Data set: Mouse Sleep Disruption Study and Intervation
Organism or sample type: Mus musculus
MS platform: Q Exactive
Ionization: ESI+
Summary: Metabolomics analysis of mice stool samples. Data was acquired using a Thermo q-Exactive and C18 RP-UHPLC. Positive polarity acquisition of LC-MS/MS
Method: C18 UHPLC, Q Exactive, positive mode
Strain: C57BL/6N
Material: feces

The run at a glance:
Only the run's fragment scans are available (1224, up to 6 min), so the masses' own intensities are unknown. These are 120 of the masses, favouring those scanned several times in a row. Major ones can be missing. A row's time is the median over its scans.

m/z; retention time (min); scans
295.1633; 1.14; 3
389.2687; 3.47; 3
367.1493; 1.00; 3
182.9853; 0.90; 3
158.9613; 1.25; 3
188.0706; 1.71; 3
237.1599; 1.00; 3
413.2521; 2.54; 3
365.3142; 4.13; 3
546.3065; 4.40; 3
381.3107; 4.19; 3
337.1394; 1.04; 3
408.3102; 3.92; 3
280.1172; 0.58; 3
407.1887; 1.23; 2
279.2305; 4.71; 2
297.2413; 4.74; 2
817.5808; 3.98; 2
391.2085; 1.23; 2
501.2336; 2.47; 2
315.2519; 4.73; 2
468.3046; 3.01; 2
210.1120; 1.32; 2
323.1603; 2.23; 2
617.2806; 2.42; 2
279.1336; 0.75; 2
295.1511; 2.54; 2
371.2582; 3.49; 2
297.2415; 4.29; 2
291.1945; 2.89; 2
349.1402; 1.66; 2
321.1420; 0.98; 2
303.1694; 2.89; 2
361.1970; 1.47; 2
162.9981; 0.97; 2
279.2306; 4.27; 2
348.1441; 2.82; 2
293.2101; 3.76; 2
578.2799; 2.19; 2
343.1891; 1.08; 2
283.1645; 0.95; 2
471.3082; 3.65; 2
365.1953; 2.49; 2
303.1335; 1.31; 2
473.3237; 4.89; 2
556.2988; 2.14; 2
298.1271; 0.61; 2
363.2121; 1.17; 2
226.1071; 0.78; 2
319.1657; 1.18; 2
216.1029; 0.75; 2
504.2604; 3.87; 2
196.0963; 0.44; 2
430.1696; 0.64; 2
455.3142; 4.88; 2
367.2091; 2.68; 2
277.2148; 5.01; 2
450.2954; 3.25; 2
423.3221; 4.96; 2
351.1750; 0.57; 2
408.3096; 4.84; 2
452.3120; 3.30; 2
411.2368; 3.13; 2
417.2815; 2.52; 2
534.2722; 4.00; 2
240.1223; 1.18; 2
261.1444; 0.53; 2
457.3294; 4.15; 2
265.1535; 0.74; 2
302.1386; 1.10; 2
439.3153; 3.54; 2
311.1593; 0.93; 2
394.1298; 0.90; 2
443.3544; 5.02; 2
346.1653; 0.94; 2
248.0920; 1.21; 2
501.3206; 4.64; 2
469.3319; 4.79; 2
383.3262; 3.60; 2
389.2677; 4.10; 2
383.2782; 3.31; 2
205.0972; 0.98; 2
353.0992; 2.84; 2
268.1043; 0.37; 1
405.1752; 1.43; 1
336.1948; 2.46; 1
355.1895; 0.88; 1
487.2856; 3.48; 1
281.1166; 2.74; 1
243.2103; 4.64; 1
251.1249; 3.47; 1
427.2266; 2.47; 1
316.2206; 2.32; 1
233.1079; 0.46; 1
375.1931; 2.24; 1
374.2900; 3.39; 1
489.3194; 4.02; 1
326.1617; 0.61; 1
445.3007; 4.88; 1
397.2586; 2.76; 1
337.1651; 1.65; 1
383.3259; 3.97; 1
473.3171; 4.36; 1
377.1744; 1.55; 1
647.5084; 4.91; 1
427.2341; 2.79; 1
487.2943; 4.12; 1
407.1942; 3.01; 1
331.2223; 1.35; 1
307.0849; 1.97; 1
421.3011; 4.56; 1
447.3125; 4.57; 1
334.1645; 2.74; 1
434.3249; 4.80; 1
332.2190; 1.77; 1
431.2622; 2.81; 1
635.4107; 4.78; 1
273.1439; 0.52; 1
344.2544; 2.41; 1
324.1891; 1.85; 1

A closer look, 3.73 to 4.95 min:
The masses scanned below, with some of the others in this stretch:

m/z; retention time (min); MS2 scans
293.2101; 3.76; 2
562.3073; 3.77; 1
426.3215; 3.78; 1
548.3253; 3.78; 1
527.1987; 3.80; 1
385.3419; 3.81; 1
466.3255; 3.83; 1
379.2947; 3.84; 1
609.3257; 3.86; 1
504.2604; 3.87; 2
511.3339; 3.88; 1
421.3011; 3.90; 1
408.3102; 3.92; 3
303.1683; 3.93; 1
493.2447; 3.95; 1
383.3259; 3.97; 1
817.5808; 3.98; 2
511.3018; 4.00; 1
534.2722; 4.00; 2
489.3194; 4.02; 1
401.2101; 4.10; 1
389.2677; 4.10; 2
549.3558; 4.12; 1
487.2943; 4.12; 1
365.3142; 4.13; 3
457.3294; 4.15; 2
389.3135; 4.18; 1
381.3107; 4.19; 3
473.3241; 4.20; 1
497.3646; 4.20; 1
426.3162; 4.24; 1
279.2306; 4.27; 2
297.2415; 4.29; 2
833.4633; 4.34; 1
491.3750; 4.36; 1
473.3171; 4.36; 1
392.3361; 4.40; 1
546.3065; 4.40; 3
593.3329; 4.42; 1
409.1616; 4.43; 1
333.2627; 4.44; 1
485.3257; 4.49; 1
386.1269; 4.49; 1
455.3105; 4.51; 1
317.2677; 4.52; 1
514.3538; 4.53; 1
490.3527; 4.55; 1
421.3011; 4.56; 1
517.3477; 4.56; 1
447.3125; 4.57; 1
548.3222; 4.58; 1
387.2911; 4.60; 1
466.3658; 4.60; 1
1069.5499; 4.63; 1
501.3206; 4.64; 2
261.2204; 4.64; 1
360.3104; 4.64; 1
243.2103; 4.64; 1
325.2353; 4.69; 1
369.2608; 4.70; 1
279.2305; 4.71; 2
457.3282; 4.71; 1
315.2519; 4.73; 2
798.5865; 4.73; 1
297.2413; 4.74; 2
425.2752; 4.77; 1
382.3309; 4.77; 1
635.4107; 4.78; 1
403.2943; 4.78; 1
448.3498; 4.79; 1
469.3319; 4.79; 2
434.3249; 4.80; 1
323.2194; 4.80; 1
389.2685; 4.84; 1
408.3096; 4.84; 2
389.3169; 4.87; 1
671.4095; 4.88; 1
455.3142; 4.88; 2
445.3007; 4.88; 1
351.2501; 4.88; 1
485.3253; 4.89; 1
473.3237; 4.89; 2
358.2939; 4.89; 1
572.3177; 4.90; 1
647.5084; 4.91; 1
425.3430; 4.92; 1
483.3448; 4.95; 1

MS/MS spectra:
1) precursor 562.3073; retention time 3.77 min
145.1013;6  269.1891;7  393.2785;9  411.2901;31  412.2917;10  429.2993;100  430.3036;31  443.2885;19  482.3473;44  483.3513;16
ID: Best ion formula, uncertain: C27H48NO9S+.

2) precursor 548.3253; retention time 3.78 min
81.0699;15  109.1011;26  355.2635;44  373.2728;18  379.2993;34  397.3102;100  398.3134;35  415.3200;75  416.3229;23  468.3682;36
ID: Best ion formula, uncertain: C27H50NO8S+.

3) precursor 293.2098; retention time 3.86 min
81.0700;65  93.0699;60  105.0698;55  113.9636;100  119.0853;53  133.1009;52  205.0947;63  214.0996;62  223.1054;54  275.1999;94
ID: Composition C18H29O3+; not identified further.
Annotated peaks: m/z 81.0700 C6H9+ | m/z 93.0699 C7H9+ | m/z 105.0698 C8H9+ | m/z 119.0853 C9H11+ | m/z 133.1009 C10H13+ | m/z 275.1999 C18H27O2+ (loss of H2O)

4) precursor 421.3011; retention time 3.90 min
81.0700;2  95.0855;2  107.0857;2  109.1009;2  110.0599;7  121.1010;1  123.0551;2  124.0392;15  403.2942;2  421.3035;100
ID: Likely formula C22H42N2O4 ([M+Na]+, ion C22H42N2NaO4+). This ion alone may not settle the call.
Annotated peaks: m/z 81.0700 C6H9+ | m/z 95.0855 C7H11+ | m/z 107.0857 C8H11+ | m/z 109.1009 C8H13+ | m/z 110.0599 C6H8NO+ | m/z 121.1010 C9H13+ | m/z 123.0551 C6H7N2O+ | m/z 124.0392 C6H6NO2+ | m/z 403.2942 C22H40N2NaO3+ (loss of H2O) | m/z 421.3035 precursor

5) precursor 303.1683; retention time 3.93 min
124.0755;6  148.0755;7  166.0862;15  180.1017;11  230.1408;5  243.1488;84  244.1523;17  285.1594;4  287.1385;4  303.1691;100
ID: Tentatively CCC1=C(C)C(=O)NC1=Cc1[nH]c(C)c(CCC(=O)O)c1C or a related isomer (C17H22N2O3, [M+H]+). Likely class: Tetrapyrroles and derivatives.
Annotated peaks: m/z 124.0755 C7H10NO+ | m/z 148.0755 C9H10NO+ | m/z 166.0862 C9H12NO2+ | m/z 180.1017 C10H14NO2+ | m/z 243.1488 C15H19N2O+ (loss of C2H4O2) | m/z 285.1594 C17H21N2O2+ (loss of H2O) | m/z 287.1385 C16H19N2O3+ (loss of CH4) | m/z 303.1691 precursor
Ranked candidates for C17H22N2O3 [M+H]+: 29% CCC1=C(C)C(=O)NC1=Cc1[nH]c(C)c(CCC(=O)O)c1C | 5% CCC1=C(CC)C(=Cc2[nH]cc(CCC(=O)O)c2C)NC1=O | 4% CCC1=C(C)C(=O)NC1=Cc1cc(C)c(CCCC(=O)O)[nH]1 | 62% other

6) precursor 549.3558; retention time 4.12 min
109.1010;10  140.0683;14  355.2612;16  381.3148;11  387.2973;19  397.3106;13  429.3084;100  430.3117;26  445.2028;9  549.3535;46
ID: Fragments with one fitting formula: 109.1010 C8H13+.

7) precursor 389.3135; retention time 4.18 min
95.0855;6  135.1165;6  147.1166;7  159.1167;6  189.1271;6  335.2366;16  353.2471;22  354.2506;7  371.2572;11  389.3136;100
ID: Best ion formula, uncertain: C22H42N2NaO2+. This ion alone may not settle the call.
Annotated peaks: m/z 95.0855 C7H11+ | m/z 135.1165 C10H15+ | m/z 147.1166 C11H15+ | m/z 159.1167 C12H15+ | m/z 189.1271 C13H17O+ | m/z 389.3136 precursor

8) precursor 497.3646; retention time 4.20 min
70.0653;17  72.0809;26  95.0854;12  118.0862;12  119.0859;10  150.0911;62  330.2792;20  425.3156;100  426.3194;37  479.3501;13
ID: Fragments with one fitting formula: 119.0859 C9H11+, 118.0862 C5H12NO2+, 95.0854 C7H11+, 72.0809 C4H10N+, 70.0653 C4H8N+.

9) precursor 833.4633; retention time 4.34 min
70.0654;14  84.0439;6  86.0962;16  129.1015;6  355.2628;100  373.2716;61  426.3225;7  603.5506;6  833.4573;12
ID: Fragments with one fitting formula: 86.0962 C5H12N+, 84.0439 C4H6NO+, 70.0654 C4H8N+.

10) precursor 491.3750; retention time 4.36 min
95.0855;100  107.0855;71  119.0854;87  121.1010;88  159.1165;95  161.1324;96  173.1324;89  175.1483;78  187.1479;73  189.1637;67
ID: Likely formula C30H50O5 ([M+H]+, ion C30H51O5+). Likely class: Prenol lipids.
Annotated peaks: m/z 95.0855 C7H11+ | m/z 107.0855 C8H11+ | m/z 119.0854 C9H11+ | m/z 121.1010 C9H13+ | m/z 159.1165 C12H15+ | m/z 161.1324 C12H17+ | m/z 173.1324 C13H17+ | m/z 175.1483 C13H19+ | m/z 187.1479 C14H19+ | m/z 189.1637 C14H21+

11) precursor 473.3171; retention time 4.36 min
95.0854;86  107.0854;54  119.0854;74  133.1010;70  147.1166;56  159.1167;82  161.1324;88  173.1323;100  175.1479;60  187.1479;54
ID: Ranked ion formulas (unconfirmed): C31H41N2O2+ 0.29. Fragments with one fitting formula: 173.1323 C13H17+, 161.1324 C12H17+, 159.1167 C12H15+, 147.1166 C11H15+, 133.1010 C10H13+, 119.0854 C9H11+, 107.0854 C8H11+, 95.0854 C7H11+.

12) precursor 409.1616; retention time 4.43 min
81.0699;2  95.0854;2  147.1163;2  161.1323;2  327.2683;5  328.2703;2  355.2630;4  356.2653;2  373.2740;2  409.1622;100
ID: Likely formula C22H26O6 ([M+Na]+, ion C22H26NaO6+). This ion alone may not settle the call.
Annotated peaks: m/z 81.0699 C6H9+ | m/z 95.0854 C7H11+ | m/z 147.1163 C11H15+ | m/z 161.1323 C12H17+ | m/z 409.1622 precursor

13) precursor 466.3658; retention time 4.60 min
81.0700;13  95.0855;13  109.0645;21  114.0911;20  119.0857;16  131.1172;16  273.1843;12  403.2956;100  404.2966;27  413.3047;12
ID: Best ion formula, uncertain: C31H48NO2+. This ion alone may not settle the call.

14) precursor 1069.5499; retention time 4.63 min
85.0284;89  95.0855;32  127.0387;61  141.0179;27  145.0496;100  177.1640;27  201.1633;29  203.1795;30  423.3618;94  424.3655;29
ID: [M+H]+ of C54H84O21; probably Soyasaponin bg, CC1=C(O)C(=O)CC(OC2CC(C)(C)CC3C4=CCC5C6(C)CCC(OC7OC(C(=O)O)C(O)C(O)C7OC7OC(CO)C(O)C(O)C7OC7OC(C)C(O)C(O)C7O)C(C)(CO)C6CCC5(C)C4(C)CCC23C)O1 or a near isomer.
Annotated peaks: m/z 85.0284 C4H5O2+ | m/z 95.0855 C7H11+ | m/z 127.0387 C6H7O3+ | m/z 141.0179 C6H5O4+ | m/z 145.0496 C6H9O4+ | m/z 177.1640 C13H21+ | m/z 201.1633 C15H21+ | m/z 203.1795 C15H23+ | m/z 423.3618 C30H47O+
Ranked candidates: 21% Soyasaponin bg, CC1=C(O)C(=O)CC(OC2CC(C)(C)CC3C4=CCC5C6(C)CCC(OC7OC(C(=O)O)C(O)C(O)C7OC7OC(CO)C(O)C(O)C7OC7OC(C)C(O)C(O)C7O)C(C)(CO)C6CCC5(C)C4(C)CCC23C)O1 as [M+H]+ | 3% Primulic acid, CC1OC(OC2C(OC3CCC4(C)C(CCC5(C)C4CC=C4C6CC(C)(C)CCC6(CO)C(O)CC45C)C3(C)C)OC(C(=O)O)C(OC3OC(COC4OC(CO)C(O)C(O)C4O)C(O)C(O)C3O)C2O)C(O)C(O)C1O as [M+H-2H2O]+ | 76% other

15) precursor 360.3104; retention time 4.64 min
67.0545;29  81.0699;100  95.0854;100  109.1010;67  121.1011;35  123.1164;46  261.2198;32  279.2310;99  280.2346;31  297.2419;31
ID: Likely formula C20H38O4 ([M+NH4]+, ion C20H42NO4+).
Annotated peaks: m/z 67.0545 C5H7+ | m/z 81.0699 C6H9+ | m/z 95.0854 C7H11+ | m/z 109.1010 C8H13+ | m/z 121.1011 C9H13+ | m/z 123.1164 C9H15+ | m/z 261.2198 C18H29O+ | m/z 279.2310 C18H31O2+ | m/z 297.2419 C18H33O3+

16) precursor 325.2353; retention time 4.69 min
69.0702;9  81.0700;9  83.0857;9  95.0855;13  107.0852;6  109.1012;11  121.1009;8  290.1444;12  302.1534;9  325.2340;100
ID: Fragments with one fitting formula: 121.1009 C9H13+, 109.1012 C8H13+, 107.0852 C8H11+, 95.0855 C7H11+, 83.0857 C6H11+, 81.0700 C6H9+, 69.0702 C5H9+.

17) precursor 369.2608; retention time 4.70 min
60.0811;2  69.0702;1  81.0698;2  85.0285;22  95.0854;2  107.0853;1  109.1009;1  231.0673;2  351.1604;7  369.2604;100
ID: Best ion formula, uncertain: C19H38NaO5+.
Annotated peaks: m/z 69.0702 C5H9+ | m/z 81.0698 C6H9+ | m/z 85.0285 C4H5O2+ | m/z 95.0854 C7H11+ | m/z 107.0853 C8H11+ | m/z 109.1009 C8H13+ | m/z 369.2604 precursor

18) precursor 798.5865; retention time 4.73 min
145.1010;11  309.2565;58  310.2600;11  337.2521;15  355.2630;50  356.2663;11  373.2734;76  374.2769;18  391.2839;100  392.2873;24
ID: [2M+NH4]+ of C24H38O4; probably 12-Ketolithocholic acid, CC(CCC(=O)O)C1CCC2C3CCC4CC(O)CCC4(C)C3CC(=O)C12C or a near isomer. Likely class: Steroids and steroid derivatives. This ion alone may not settle the call.
Annotated peaks: m/z 145.1010 C11H13+ | m/z 309.2565 C23H33+ | m/z 337.2521 C24H33O+ | m/z 355.2630 C24H35O2+ | m/z 373.2734 C24H37O3+ | m/z 391.2839 C24H39O4+

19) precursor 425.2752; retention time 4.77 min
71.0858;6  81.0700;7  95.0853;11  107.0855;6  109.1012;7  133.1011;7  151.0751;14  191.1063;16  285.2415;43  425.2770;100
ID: Ranked ion formulas (unconfirmed): C20H41O9+ 0.49. Fragments with one fitting formula: 133.1011 C10H13+, 109.1012 C8H13+, 107.0855 C8H11+, 95.0853 C7H11+, 81.0700 C6H9+, 71.0858 C5H11+.

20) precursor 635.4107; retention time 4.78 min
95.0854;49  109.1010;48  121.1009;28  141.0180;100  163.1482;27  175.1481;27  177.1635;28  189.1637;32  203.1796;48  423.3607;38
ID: Likely formula C36H58O9 ([M+H]+, ion C36H59O9+).
Annotated peaks: m/z 95.0854 C7H11+ | m/z 109.1010 C8H13+ | m/z 121.1009 C9H13+ | m/z 141.0180 C6H5O4+ | m/z 163.1482 C12H19+ | m/z 175.1481 C13H19+ | m/z 177.1635 C13H21+ | m/z 189.1637 C14H21+ | m/z 203.1796 C15H23+ | m/z 423.3607 C30H47O+
Ranked candidates for C36H58O9 [M+H]+: 17% soyasapogenol B 3-O-beta-glucuronide, CC1(C)CC(O)C2(C)CCC3(C)C(=CCC4C5(C)CCC(OC6OC(C(=O)O)C(O)C(O)C6O)C(C)(CO)C5CCC43C)C2C1 | 83% other

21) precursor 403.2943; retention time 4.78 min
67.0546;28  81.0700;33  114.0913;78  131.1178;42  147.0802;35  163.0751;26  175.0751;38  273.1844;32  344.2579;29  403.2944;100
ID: Best ion formula, uncertain: C24H39N2O3+.
Annotated peaks: m/z 67.0546 C5H7+ | m/z 81.0700 C6H9+ | m/z 114.0913 C6H12NO+ | m/z 131.1178 C6H15N2O+ | m/z 147.0802 C10H11O+ | m/z 163.0751 C10H11O2+ | m/z 175.0751 C11H11O2+ | m/z 273.1844 C18H25O2+ | m/z 344.2579 C22H34NO2+ (loss of C2H5NO) | m/z 403.2944 precursor

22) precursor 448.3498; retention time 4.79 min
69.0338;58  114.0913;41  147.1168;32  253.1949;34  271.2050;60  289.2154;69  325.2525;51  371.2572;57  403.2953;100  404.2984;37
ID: Fragments with one fitting formula: 147.1168 C11H15+.

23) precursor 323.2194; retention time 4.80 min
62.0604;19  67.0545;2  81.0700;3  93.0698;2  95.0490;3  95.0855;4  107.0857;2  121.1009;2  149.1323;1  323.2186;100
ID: Fragments with one fitting formula: 149.1323 C11H17+, 121.1009 C9H13+, 107.0857 C8H11+, 95.0855 C7H11+, 93.0698 C7H9+, 81.0700 C6H9+, 67.0545 C5H7+, 62.0604 C2H8NO+.

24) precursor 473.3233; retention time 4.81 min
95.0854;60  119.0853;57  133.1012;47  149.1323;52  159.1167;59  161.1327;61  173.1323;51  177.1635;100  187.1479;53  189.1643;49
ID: Composition C29H45O5+; not identified further. This scan alone may not settle the call.
Annotated peaks: m/z 95.0854 C7H11+ | m/z 119.0853 C9H11+ | m/z 133.1012 C10H13+ | m/z 149.1323 C11H17+ | m/z 159.1167 C12H15+ | m/z 161.1327 C12H17+ | m/z 173.1323 C13H17+ | m/z 177.1635 C13H21+ | m/z 187.1479 C14H19+ | m/z 189.1643 C14H21+

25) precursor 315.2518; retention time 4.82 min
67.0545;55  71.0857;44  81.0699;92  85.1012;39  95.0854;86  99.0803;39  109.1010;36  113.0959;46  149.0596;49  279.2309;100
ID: Likely formula C18H34O4 ([M+H]+, ion C18H35O4+). Likely class: Fatty Acyls.
Annotated peaks: m/z 67.0545 C5H7+ | m/z 71.0857 C5H11+ | m/z 81.0699 C6H9+ | m/z 85.1012 C6H13+ | m/z 95.0854 C7H11+ | m/z 99.0803 C6H11O+ | m/z 109.1010 C8H13+ | m/z 113.0959 C7H13O+ | m/z 279.2309 C18H31O2+ (loss of 2 H2O)

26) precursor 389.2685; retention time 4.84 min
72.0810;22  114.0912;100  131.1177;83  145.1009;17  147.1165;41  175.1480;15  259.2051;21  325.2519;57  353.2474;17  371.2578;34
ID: Likely formula C24H36O4 ([M+H]+, ion C24H37O4+). Likely class: Steroids and steroid derivatives.
Annotated peaks: m/z 145.1009 C11H13+ | m/z 147.1165 C11H15+ | m/z 175.1480 C13H19+ | m/z 259.2051 C18H27O+ | m/z 325.2519 C23H33O+ (loss of CH2O2 + H2O) | m/z 353.2474 C24H33O2+ (loss of 2 H2O) | m/z 371.2578 C24H35O3+ (loss of H2O)
Ranked candidates for C24H36O4 [M+H]+: 43% 3,12-Diketocholanic acid, CC(CCC(=O)O)C1CCC2C3CCC4CC(=O)CCC4(C)C3CC(=O)C12C | 3% 3,6-Diketocholanic acid, CC(CCC(=O)O)C1CCC2C3CC(=O)C4CC(=O)CCC4(C)C3CCC12C | 3% 3beta-Hydroxy-19-oxochol-5-en-24-oic Acid, CC(CCC(=O)O)C1CCC2C3CC=C4CC(O)CCC4(C=O)C3CCC12C | 51% other

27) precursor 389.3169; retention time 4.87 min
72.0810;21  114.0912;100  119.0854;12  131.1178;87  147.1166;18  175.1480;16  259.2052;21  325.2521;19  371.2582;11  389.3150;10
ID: Ranked ion formulas (unconfirmed): C24H41N2O2+ 0.18. Fragments with one fitting formula: 147.1166 C11H15+, 119.0854 C9H11+, 72.0810 C4H10N+.

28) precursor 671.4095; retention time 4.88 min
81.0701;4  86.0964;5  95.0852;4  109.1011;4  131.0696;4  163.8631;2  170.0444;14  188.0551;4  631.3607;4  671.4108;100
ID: Fragments with one fitting formula: 109.1011 C8H13+, 95.0852 C7H11+, 86.0964 C5H12N+, 81.0701 C6H9+.

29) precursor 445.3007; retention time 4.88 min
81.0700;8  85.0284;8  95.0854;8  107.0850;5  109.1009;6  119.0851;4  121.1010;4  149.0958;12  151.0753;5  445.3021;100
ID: Best ion formula, uncertain: C24H42N2NaO4+. This ion alone may not settle the call.
Annotated peaks: m/z 81.0700 C6H9+ | m/z 85.0284 C4H5O2+ | m/z 95.0854 C7H11+ | m/z 107.0850 C8H11+ | m/z 109.1009 C8H13+ | m/z 119.0851 C9H11+ | m/z 121.1010 C9H13+ | m/z 149.0958 C10H13O+ | m/z 151.0753 C9H11O2+ | m/z 445.3021 precursor

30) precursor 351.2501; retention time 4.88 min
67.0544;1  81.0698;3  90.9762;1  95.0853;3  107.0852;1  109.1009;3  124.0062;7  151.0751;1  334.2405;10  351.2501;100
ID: Best ion formula, uncertain: C21H35O4+. This scan alone may not settle the call.

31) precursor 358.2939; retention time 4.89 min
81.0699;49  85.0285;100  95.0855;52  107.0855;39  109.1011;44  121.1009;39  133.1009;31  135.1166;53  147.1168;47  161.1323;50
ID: Ranked ion formulas (unconfirmed): C20H40NO4+ 0.60. If C20H40NO4+: assigned ions: 161.1323 C12H17+, 147.1168 C11H15+, 135.1166 C10H15+, 133.1009 C10H13+, 121.1009 C9H13+, 109.1011 C8H13+, 107.0855 C8H11+, 95.0855 C7H11+, 85.0285 C4H5O2+, 81.0699 C6H9+.

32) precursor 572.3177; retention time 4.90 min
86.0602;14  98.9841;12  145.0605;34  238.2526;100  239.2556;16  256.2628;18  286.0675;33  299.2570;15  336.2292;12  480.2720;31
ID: Fragments with one fitting formula: 86.0602 C4H8NO+.

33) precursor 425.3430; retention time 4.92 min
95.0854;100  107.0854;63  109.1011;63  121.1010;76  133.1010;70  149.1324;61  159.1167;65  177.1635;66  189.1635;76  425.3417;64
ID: Fragments with one fitting formula: 159.1167 C12H15+, 149.1324 C11H17+, 133.1010 C10H13+, 121.1010 C9H13+, 109.1011 C8H13+, 107.0854 C8H11+, 95.0854 C7H11+.

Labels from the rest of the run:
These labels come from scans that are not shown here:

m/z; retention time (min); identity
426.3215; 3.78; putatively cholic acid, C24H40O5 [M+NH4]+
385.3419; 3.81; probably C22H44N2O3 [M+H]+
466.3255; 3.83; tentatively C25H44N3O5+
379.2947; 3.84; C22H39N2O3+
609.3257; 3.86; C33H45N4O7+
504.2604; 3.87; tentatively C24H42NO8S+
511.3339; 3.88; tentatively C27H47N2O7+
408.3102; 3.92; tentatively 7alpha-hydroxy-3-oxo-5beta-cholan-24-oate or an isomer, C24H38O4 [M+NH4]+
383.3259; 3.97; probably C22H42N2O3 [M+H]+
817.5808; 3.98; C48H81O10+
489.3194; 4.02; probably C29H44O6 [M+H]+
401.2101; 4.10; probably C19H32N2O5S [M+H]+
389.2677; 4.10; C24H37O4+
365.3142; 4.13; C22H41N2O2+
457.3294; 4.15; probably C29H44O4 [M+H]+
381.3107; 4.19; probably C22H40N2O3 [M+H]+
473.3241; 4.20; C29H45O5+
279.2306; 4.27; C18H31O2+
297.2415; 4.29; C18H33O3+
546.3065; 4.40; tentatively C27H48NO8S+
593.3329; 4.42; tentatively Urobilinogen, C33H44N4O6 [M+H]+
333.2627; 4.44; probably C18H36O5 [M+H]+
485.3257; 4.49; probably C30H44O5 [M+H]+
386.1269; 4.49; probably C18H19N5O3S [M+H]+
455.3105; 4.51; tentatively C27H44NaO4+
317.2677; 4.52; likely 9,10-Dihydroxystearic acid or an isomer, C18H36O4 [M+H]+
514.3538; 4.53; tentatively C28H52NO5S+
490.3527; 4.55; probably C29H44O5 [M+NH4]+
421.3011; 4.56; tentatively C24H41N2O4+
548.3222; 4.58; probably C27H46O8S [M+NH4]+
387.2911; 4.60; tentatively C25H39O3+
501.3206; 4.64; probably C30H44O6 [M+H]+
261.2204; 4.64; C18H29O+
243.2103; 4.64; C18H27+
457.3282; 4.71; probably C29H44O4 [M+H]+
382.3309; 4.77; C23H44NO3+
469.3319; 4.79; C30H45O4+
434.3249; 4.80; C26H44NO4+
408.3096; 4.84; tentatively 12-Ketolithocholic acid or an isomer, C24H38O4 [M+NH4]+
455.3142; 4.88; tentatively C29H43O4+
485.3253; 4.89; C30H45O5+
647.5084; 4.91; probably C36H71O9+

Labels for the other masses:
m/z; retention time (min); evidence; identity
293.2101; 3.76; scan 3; C18H29O3+
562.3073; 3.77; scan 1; tentatively C27H48NO9S+
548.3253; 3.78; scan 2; tentatively C27H50NO8S+
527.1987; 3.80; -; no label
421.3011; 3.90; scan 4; probably C22H42N2O4 [M+Na]+
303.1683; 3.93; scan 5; tentatively CCC1=C(C)C(=O)NC1=Cc1[nH]c(C)c(CCC(=O)O)c1C or an isomer, C17H22N2O3 [M+H]+
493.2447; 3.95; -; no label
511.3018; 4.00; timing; probably [M+Na]+ of the molecule that gives 489.3194 (C29H44O6)
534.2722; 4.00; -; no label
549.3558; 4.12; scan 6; no label
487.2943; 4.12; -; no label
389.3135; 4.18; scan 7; tentatively C22H42N2NaO2+
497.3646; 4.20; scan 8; no label
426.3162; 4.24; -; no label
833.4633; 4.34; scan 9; no label
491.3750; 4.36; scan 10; probably C30H50O5 [M+H]+
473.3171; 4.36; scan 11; no label
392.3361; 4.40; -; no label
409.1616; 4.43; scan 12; probably C22H26O6 [M+Na]+
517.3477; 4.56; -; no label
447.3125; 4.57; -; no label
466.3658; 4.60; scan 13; tentatively C31H48NO2+
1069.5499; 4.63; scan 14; likely Soyasaponin bg or an isomer, C54H84O21 [M+H]+
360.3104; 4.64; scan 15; probably C20H38O4 [M+NH4]+
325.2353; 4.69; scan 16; no label
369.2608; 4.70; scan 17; tentatively C19H38NaO5+
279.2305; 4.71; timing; probably [M+H-2H2O]+ of the molecule that gives 315.2519 (C18H34O4)
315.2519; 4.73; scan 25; probably C18H34O4 [M+H]+
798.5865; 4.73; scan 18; likely 12-Ketolithocholic acid or an isomer, C24H38O4 [2M+NH4]+
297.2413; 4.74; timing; probably [M+H-H2O]+ of the molecule that gives 315.2519 (C18H34O4)
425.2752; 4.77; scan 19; no label
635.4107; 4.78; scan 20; probably C36H58O9 [M+H]+
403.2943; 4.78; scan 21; tentatively C24H39N2O3+
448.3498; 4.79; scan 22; no label
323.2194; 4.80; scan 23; no label
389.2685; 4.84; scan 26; probably C24H36O4 [M+H]+
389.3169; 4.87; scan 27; no label
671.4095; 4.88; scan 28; no label
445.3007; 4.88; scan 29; tentatively C24H42N2NaO4+
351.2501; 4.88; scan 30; tentatively C21H35O4+
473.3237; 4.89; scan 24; probably C29H45O5+
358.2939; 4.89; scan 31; no label
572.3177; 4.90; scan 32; no label
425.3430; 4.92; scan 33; no label
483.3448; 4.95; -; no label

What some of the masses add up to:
- At 4.02 min, 2 masses probably come from one molecule, C29H44O6: 489.3194 [M+H]+ and 511.3018 [M+Na]+.
- At 4.73 min, 3 masses probably come from one molecule, C18H34O4: 315.2519 [M+H]+, 297.2413 [M+H-H2O]+ and 279.2305 [M+H-2H2O]+.